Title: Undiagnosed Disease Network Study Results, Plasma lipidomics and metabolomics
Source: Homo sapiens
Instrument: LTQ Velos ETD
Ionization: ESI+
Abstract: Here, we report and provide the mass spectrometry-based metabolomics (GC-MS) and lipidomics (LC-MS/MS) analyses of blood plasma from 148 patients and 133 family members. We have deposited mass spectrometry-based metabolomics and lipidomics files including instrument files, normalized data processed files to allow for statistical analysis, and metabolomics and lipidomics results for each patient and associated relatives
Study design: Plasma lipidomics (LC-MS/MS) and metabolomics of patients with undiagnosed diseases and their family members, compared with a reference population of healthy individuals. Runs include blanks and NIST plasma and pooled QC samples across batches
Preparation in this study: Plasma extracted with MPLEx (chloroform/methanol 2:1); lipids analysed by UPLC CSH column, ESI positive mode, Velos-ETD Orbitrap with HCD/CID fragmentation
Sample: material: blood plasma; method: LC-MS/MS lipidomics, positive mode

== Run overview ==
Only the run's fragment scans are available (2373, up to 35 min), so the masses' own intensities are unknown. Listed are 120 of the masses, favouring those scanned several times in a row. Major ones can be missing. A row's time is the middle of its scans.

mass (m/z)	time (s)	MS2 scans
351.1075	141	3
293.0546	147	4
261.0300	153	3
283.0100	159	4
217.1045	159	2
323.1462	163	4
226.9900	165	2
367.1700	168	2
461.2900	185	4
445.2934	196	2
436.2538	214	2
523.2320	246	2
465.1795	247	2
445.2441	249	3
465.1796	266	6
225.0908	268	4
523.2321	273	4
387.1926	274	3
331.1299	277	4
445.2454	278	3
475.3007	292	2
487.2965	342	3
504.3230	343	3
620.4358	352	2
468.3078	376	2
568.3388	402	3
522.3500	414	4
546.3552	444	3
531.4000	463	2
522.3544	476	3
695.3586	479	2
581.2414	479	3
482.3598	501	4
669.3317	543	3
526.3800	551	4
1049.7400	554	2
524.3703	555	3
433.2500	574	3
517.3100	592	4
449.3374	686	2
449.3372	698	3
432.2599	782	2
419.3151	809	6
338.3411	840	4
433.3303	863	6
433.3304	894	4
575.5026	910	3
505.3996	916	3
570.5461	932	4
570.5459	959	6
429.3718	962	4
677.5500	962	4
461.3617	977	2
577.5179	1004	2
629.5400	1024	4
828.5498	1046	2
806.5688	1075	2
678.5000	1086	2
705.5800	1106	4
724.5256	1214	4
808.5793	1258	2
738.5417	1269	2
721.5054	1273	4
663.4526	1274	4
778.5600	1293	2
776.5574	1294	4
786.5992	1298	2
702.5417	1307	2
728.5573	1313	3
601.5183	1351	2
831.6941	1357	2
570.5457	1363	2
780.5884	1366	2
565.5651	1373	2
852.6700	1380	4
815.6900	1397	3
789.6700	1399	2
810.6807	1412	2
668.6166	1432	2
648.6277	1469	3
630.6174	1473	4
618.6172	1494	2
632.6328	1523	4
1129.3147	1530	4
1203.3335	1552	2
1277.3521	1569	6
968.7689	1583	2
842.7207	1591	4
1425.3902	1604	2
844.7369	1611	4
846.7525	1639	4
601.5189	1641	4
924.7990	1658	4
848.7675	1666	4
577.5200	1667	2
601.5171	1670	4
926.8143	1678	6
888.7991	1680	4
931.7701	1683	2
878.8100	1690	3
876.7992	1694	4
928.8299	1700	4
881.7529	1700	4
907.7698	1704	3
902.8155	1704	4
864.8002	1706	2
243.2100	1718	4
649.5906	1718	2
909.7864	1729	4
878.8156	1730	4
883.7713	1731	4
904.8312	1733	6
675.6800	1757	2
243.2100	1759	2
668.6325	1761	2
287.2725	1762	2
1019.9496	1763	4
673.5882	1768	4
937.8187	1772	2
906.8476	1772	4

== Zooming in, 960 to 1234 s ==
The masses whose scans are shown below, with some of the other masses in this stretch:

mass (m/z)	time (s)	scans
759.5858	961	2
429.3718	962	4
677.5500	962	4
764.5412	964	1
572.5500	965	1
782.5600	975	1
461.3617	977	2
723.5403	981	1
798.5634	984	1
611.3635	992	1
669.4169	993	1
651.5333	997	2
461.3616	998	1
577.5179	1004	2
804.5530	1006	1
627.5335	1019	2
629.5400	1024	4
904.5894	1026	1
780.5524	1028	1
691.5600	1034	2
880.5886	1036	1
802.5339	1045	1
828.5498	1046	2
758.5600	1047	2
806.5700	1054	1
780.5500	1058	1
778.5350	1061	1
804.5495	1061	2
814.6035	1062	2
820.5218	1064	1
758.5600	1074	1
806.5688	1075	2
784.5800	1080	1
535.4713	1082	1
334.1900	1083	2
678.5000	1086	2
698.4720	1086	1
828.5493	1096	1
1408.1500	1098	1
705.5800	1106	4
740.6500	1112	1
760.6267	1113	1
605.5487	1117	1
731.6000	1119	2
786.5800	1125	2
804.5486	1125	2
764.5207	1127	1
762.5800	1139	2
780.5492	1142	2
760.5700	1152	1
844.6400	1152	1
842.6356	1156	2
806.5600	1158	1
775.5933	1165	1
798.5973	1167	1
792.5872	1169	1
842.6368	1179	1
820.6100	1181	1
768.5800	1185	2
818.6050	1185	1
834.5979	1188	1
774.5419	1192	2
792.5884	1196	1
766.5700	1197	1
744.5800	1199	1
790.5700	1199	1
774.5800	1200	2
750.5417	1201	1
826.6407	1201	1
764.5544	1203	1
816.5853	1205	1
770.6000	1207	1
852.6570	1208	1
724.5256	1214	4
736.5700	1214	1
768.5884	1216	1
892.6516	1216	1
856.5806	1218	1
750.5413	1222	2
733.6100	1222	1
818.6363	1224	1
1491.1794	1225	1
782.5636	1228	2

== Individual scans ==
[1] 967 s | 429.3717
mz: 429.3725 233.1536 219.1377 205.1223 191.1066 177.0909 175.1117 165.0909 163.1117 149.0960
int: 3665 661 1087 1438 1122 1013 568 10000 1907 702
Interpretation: The ion is C29H49O2+. Class: Prenol lipids.
Annotated peaks:
  429.3725 = precursor
  233.1536 = C15H21O2+
  219.1377 = C14H19O2+
  205.1223 = C13H17O2+
  191.1066 = C12H15O2+
  177.0909 = C11H13O2+
  175.1117 = C12H15O+
  165.0909 = C10H13O2+
  163.1117 = C11H15O+
  149.0960 = C10H13O+

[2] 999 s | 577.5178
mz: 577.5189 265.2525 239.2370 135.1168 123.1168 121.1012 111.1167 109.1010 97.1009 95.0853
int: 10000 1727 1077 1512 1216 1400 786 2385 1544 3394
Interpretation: The ion is C37H69O4+. Class: Glycerolipids.
Annotated peaks:
  577.5189 = precursor
  265.2525 = C18H33O+
  239.2370 = C16H31O+
  135.1168 = C10H15+
  123.1168 = C9H15+
  121.1012 = C9H13+
  111.1167 = C8H15+
  109.1010 = C8H13+
  97.1009 = C7H13+
  95.0853 = C7H11+

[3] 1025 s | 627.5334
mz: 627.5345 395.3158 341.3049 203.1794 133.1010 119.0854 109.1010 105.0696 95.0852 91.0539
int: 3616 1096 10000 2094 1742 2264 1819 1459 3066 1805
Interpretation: The ion is C41H71O4+. Class: Glycerolipids.
Annotated peaks:
  627.5345 = precursor
  395.3158 = C24H43O4+
  341.3049 = C21H41O3+
  203.1794 = C15H23+
  133.1010 = C10H13+
  119.0854 = C9H11+
  109.1010 = C8H13+
  105.0696 = C8H9+
  95.0852 = C7H11+
  91.0539 = C7H7+

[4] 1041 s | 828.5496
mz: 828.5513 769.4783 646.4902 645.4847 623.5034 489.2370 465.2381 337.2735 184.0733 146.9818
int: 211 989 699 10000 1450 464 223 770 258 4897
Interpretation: Likely formula C46H80NO8P ([M+Na]+, ion C46H80NNaO8P+). Class: Glycerophospholipids.
Annotated peaks:
  828.5513 = precursor
  769.4783 = C43H71NaO8P+
  623.5034 = C41H67O4+
  489.2370 = C25H39NaO6P+
  337.2735 = C21H37O3+
  146.9818 = C2H5NaO4P+

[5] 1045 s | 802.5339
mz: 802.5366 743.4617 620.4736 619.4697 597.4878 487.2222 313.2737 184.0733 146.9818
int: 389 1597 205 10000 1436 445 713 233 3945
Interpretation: Likely formula C44H78NO8P ([M+Na]+, ion C44H78NNaO8P+). Class: Glycerophospholipids.
Annotated peaks:
  802.5366 = precursor
  743.4617 = C41H69NaO8P+
  597.4878 = C39H65O4+
  487.2222 = C25H37NaO6P+
  313.2737 = C19H37O3+
  146.9818 = C2H5NaO4P+

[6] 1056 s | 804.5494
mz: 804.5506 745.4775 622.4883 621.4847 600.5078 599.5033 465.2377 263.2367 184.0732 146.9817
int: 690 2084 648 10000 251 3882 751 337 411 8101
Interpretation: Likely formula C44H80NO8P ([M+Na]+, ion C44H80NNaO8P+). Class: Glycerophospholipids.
Annotated peaks:
  804.5506 = precursor
  745.4775 = C41H71NaO8P+
  599.5033 = C39H67O4+
  465.2377 = C23H39NaO6P+
  146.9817 = C2H5NaO4P+

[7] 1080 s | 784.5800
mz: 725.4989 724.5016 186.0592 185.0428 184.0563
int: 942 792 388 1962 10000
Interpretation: Best ion formula, uncertain: C44H83NO8P+. This scan alone may not settle the call.

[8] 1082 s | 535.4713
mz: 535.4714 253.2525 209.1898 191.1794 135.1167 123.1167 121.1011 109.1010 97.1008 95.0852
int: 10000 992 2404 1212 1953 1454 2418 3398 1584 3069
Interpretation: The ion is C34H63O4+. Class: Glycerolipids.
Annotated peaks:
  535.4714 = precursor
  253.2525 = C17H33O+
  209.1898 = C14H25O+
  191.1794 = C14H23+
  135.1167 = C10H15+
  123.1167 = C9H15+
  121.1011 = C9H13+
  109.1010 = C8H13+
  97.1008 = C7H13+
  95.0852 = C7H11+

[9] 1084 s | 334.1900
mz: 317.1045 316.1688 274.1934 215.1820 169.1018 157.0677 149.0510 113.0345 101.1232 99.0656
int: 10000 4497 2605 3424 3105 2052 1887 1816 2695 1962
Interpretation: Small ions: 113.0345 C4H5N2O2+. Formula: undetermined. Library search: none.

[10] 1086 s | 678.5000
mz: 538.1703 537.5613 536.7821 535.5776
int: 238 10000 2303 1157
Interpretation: Likely inorganic or metal-containing ion. This scan alone may not settle the call.

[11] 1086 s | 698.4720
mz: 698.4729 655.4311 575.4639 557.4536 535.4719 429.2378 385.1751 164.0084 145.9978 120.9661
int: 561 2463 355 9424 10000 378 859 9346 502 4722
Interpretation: Likely formula C36H70NO8P ([M+Na]+, ion C36H70NNaO8P+). Class: Glycerophospholipids.
Annotated peaks:
  698.4729 = precursor
  655.4311 = C34H65NaO8P+
  557.4536 = C34H62NaO4+
  535.4719 = C34H63O4+
  385.1751 = C17H31NaO6P+
  164.0084 = C2H8NNaO4P+
  145.9978 = C2H6NNaO3P+

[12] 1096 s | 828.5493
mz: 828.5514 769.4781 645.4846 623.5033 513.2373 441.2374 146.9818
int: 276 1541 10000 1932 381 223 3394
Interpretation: Likely formula C46H80NO8P ([M+Na]+, ion C46H80NNaO8P+). Class: Glycerophospholipids.
Annotated peaks:
  828.5514 = precursor
  769.4781 = C43H71NaO8P+
  623.5033 = C41H67O4+
  146.9818 = C2H5NaO4P+

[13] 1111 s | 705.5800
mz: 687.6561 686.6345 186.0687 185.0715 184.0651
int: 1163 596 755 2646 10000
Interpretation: Best ion formula, uncertain: C40H82O7P+. This scan alone may not settle the call.

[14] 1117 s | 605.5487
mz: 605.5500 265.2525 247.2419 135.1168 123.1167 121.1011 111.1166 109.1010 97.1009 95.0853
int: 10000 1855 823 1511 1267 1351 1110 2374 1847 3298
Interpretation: Likely formula C39H74O5 ([M+H-H2O]+, ion C39H73O4+). Class: Glycerolipids.
Annotated peaks:
  605.5500 = precursor
  265.2525 = C18H33O+
  247.2419 = C18H31+
  135.1168 = C10H15+
  123.1167 = C9H15+
  121.1011 = C9H13+
  111.1166 = C8H15+
  109.1010 = C8H13+
  97.1009 = C7H13+
  95.0853 = C7H11+

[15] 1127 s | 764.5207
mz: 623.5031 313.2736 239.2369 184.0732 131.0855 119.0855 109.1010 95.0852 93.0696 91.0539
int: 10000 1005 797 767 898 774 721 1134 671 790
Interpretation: The ion is C43H75NO8P+. Class: Glycerophospholipids.
Annotated peaks:
  623.5031 = C41H67O4+
  313.2736 = C19H37O3+
  239.2369 = C16H31O+
  184.0732 = C5H15NO4P+
  131.0855 = C10H11+
  119.0855 = C9H11+
  109.1010 = C8H13+
  95.0852 = C7H11+
  93.0696 = C7H9+
  91.0539 = C7H7+

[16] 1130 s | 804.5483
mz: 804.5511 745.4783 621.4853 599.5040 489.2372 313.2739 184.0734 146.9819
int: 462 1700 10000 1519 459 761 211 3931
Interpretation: Likely formula C44H80NO8P ([M+Na]+, ion C44H80NNaO8P+). Class: Glycerophospholipids.
Annotated peaks:
  804.5511 = precursor
  745.4783 = C41H71NaO8P+
  599.5040 = C39H67O4+
  489.2372 = C25H39NaO6P+
  313.2739 = C19H37O3+
  146.9819 = C2H5NaO4P+

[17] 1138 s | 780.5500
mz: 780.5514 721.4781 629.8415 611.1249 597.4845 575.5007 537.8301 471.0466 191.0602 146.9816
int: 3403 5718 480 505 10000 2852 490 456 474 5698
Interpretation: Likely formula C42H80NO8P ([M+Na]+, ion C42H80NNaO8P+). Class: Glycerophospholipids.
Annotated peaks:
  780.5514 = precursor
  721.4781 = C39H71NaO8P+
  146.9816 = C2H5NaO4P+

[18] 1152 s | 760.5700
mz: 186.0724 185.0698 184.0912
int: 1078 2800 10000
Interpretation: Best ion formula, uncertain: C45H78NO8+. This scan alone may not settle the call. Much of the strong signal is not assigned to this ion.

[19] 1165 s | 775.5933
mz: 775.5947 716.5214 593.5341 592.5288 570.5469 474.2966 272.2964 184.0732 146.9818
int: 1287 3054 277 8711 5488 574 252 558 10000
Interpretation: Best ion formula, uncertain: C42H84N2O8P+. This scan alone may not settle the call.
Annotated peaks:
  775.5947 = precursor
  716.5214 = C39H75NO8P+
  592.5288 = C37H70NO4+
  474.2966 = C24H45NO6P+
  184.0732 = C5H15NO4P+

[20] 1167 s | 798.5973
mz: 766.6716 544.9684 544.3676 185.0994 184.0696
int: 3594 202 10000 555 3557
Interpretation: Best ion formula, uncertain: C45H85NO8P+. This scan alone may not settle the call. Much of the strong signal is not assigned to this ion.

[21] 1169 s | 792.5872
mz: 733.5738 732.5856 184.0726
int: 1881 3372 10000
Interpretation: Level 3: PC O-38:6 | C46H82NO7P | [M+H]+. Only the total of carbons and double bonds is known.
Annotated peaks:
  733.5738 = C44H80NO5P+•
  184.0726 = C5H15NO4P+

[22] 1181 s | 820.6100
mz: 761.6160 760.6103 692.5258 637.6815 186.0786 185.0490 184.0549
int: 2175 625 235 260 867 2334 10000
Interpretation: Best ion formula, uncertain: C48H85NO7P+. The selected precursor is its M+2 isotope peak.

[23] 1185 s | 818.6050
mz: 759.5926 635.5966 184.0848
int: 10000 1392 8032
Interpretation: Likely formula C48H84NO7P ([M+H]+, ion C48H85NO7P+). Class: Glycerophospholipids. This scan alone may not settle the call.
Annotated peaks:
  759.5926 = C46H82NO5P+•
  635.5966 = C41H79O4+

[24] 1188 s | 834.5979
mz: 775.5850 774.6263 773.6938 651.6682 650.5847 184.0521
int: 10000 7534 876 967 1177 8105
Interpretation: Best ion formula, uncertain: C48H85NO8P+. This scan alone may not settle the call.
Annotated peaks:
  775.5850 = C46H82NO6P+•

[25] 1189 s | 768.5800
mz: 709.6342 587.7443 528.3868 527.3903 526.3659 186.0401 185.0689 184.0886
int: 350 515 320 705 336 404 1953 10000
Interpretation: Best ion formula, uncertain: C44H81NO7P+. The selected precursor is its M+2 isotope peak.

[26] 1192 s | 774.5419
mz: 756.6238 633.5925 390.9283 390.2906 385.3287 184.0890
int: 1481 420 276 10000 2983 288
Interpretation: The ion is C45H77NO7P+. Class: Glycerophospholipids. This scan alone may not settle the call.

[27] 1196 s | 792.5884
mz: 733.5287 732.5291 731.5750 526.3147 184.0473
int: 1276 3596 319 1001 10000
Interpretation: Best ion formula, uncertain: C46H83NO7P+. This scan alone may not settle the call. Much of the strong signal is not assigned to this ion.

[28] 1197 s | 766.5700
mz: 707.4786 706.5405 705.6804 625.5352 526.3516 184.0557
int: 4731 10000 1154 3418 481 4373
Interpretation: Best ion formula, uncertain: C44H81NO7P+. This scan alone may not settle the call. Much of the strong signal is not assigned to this ion.

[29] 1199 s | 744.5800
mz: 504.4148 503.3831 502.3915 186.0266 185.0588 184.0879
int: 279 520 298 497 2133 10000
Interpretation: Tentatively the lipid PC O-34:3 (C42H80NO7P, [M+H]+). The selected precursor is its M+2 isotope peak.

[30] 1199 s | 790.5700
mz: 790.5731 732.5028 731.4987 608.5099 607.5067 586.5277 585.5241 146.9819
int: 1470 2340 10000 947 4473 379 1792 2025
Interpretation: Likely formula C44H82NO7P ([M+Na]+, ion C44H82NNaO7P+). Class: Glycerophospholipids.
Annotated peaks:
  790.5731 = precursor
  731.4987 = C41H73NaO7P+
  585.5241 = C39H69O3+
  146.9819 = C2H5NaO4P+

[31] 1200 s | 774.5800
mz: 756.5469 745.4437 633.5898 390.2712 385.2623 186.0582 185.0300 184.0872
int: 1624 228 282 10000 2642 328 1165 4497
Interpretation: Best ion formula, uncertain: C46H81NO6P+. This scan alone may not settle the call.

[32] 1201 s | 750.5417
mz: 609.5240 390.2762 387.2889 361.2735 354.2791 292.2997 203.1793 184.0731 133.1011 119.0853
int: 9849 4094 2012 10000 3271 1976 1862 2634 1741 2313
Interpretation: The ion is C43H77NO7P+. Class: Glycerophospholipids.
Annotated peaks:
  609.5240 = C41H69O3+
  390.2762 = C20H41NO4P+
  387.2889 = C25H39O3+
  361.2735 = C23H37O3+
  354.2791 = C24H36NO+
  292.2997 = C20H38N+
  203.1793 = C15H23+
  184.0731 = C5H15NO4P+
  133.1011 = C10H13+
  119.0853 = C9H11+

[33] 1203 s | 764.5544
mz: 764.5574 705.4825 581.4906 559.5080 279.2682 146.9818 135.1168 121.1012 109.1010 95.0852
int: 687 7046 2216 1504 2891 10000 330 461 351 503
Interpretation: Likely formula C42H80NO7P ([M+Na]+, ion C42H80NNaO7P+). Class: Glycerophospholipids.
Annotated peaks:
  764.5574 = precursor
  705.4825 = C39H71NaO7P+
  559.5080 = C37H67O3+
  279.2682 = C19H35O+
  146.9818 = C2H5NaO4P+
  121.1012 = C9H13+
  95.0852 = C7H11+

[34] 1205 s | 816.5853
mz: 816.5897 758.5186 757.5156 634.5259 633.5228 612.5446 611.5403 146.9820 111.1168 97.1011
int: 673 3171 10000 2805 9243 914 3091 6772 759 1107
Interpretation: Likely formula C46H84NO7P ([M+Na]+, ion C46H84NNaO7P+). Class: Glycerophospholipids.
Annotated peaks:
  816.5897 = precursor
  757.5156 = C43H75NaO7P+
  611.5403 = C41H71O3+
  146.9820 = C2H5NaO4P+
  111.1168 = C8H15+
  97.1011 = C7H13+

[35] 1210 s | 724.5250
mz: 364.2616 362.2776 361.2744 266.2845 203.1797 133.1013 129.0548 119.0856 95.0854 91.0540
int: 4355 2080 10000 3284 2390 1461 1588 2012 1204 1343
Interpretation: The ion is C41H75NO7P+. Class: Glycerophospholipids.
Annotated peaks:
  364.2616 = C18H39NO4P+
  361.2744 = C23H37O3+
  266.2845 = C18H36N+
  203.1797 = C15H23+
  133.1013 = C10H13+
  129.0548 = C6H9O3+
  119.0856 = C9H11+
  95.0854 = C7H11+
  91.0540 = C7H7+

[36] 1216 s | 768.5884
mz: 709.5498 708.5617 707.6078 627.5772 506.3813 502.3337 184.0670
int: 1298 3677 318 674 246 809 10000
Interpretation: Best ion formula, uncertain: C44H83NO7P+. Much of the strong signal is not assigned to this ion.

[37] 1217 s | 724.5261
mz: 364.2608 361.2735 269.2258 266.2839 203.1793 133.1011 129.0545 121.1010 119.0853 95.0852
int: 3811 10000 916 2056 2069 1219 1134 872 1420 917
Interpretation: The ion is C41H75NO7P+. Class: Glycerophospholipids.
Annotated peaks:
  364.2608 = C18H39NO4P+
  361.2735 = C23H37O3+
  269.2258 = C20H29+
  266.2839 = C18H36N+
  203.1793 = C15H23+
  133.1011 = C10H13+
  129.0545 = C6H9O3+
  121.1010 = C9H13+
  119.0853 = C9H11+
  95.0852 = C7H11+

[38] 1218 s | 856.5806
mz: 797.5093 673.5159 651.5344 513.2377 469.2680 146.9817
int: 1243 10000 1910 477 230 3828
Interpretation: Tentatively the lipid PC 40:6 (C48H84NO8P, [M+Na]+).
Annotated peaks:
  797.5093 = C45H75NaO8P+
  651.5344 = C43H71O4+
  513.2377 = C27H39NaO6P+
  146.9817 = C2H5NaO4P+

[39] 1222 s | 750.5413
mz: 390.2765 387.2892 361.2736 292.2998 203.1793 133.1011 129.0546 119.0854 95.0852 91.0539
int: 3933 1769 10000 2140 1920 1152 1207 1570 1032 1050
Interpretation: The ion is C43H77NO7P+. Class: Glycerophospholipids.
Annotated peaks:
  390.2765 = C20H41NO4P+
  387.2892 = C25H39O3+
  361.2736 = C23H37O3+
  292.2998 = C20H38N+
  203.1793 = C15H23+
  133.1011 = C10H13+
  129.0546 = C6H9O3+
  119.0854 = C9H11+
  95.0852 = C7H11+
  91.0539 = C7H7+

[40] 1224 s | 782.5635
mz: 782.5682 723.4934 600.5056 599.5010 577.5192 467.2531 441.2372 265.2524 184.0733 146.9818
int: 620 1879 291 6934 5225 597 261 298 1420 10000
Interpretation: Lipid PC 34:1 (C42H82NO8P, [M+Na]+); chains and positions are not fixed.
Annotated peaks:
  782.5682 = precursor
  723.4934 = C39H73NaO8P+
  577.5192 = C37H69O4+
  467.2531 = C23H41NaO6P+
  146.9818 = C2H5NaO4P+

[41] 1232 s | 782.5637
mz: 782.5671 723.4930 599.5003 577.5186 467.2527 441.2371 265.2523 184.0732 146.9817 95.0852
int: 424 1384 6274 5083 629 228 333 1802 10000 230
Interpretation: Lipid PC 34:1 (C42H82NO8P, [M+Na]+); chains and positions are not fixed.
Annotated peaks:
  782.5671 = precursor
  723.4930 = C39H73NaO8P+
  599.5003 = C37H68NaO4+
  577.5186 = C37H69O4+
  467.2527 = C23H41NaO6P+
  146.9817 = C2H5NaO4P+

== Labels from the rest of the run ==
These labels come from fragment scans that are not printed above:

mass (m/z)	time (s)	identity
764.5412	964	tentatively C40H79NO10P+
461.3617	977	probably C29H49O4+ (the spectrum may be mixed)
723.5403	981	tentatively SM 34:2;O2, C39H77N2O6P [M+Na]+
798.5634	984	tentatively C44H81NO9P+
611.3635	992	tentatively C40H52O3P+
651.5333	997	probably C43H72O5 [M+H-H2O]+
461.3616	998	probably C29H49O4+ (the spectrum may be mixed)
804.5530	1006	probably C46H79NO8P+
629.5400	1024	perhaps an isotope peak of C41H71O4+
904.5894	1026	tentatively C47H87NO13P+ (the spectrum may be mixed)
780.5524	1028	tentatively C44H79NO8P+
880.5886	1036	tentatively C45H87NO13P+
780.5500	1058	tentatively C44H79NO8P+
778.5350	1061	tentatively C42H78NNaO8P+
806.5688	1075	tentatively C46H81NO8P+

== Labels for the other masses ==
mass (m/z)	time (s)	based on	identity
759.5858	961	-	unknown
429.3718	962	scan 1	C29H49O2+
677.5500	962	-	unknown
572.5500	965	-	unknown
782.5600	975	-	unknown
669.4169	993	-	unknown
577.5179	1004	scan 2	C37H69O4+
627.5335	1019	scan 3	C41H71O4+
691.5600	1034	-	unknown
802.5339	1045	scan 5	probably C44H78NO8P [M+Na]+
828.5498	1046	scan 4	probably C46H80NO8P [M+Na]+
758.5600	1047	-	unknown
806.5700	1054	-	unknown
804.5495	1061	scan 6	probably C44H80NO8P [M+Na]+
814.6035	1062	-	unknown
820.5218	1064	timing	probably [M+K]+ of the molecule that gives 804.5495 (C44H80NO8P)
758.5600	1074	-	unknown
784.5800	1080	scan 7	tentatively C44H83NO8P+
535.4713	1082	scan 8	C34H63O4+
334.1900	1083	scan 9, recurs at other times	unknown (perhaps background, or a peak's tail)
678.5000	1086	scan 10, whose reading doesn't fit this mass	unknown
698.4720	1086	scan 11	probably C36H70NO8P [M+Na]+
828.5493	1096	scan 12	probably C46H80NO8P [M+Na]+
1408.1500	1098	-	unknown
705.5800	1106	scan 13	tentatively C40H82O7P+
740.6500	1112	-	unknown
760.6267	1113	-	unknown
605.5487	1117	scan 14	probably C39H74O5 [M+H-H2O]+
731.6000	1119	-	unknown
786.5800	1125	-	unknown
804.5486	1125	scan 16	probably C44H80NO8P [M+Na]+
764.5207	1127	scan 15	C43H75NO8P+
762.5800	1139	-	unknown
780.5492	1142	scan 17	probably C42H80NO8P [M+Na]+
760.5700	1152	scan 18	tentatively C45H78NO8+ (the spectrum may be mixed)
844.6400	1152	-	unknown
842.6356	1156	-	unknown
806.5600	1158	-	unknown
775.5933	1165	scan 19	tentatively C42H84N2O8P+
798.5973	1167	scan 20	tentatively C45H85NO8P+ (the spectrum may be mixed)
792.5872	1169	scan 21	PC O-38:6, C46H82NO7P [M+H]+
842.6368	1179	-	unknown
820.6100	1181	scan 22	perhaps an isotope peak of C48H85NO7P+
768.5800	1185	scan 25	perhaps an isotope peak of C44H81NO7P+
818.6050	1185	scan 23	probably C48H84NO7P [M+H]+
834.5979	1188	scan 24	tentatively C48H85NO8P+
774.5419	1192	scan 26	probably C45H77NO7P+
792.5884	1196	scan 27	tentatively C46H83NO7P+ (the spectrum may be mixed)
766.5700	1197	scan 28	tentatively C44H81NO7P+ (the spectrum may be mixed)
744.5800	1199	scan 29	perhaps an isotope peak of C42H81NO7P+
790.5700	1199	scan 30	probably C44H82NO7P [M+Na]+
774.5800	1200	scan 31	tentatively C46H81NO6P+
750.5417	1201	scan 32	C43H77NO7P+
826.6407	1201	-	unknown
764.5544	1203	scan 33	probably C42H80NO7P [M+Na]+
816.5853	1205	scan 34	probably C46H84NO7P [M+Na]+
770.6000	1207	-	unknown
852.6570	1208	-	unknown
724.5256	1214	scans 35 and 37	C41H75NO7P+
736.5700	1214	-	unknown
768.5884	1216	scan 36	tentatively C44H83NO7P+ (the spectrum may be mixed)
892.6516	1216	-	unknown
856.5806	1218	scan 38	tentatively PC 40:6, C48H84NO8P [M+Na]+
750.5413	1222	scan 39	C43H77NO7P+
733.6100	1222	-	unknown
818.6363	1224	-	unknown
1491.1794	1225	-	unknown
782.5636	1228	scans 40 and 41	PC 34:1, C42H82NO8P [M+Na]+

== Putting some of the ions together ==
- At 1061 s, 2 masses probably come from one molecule, C44H80NO8P: 804.5495 [M+Na]+ and 820.5218 [M+K]+.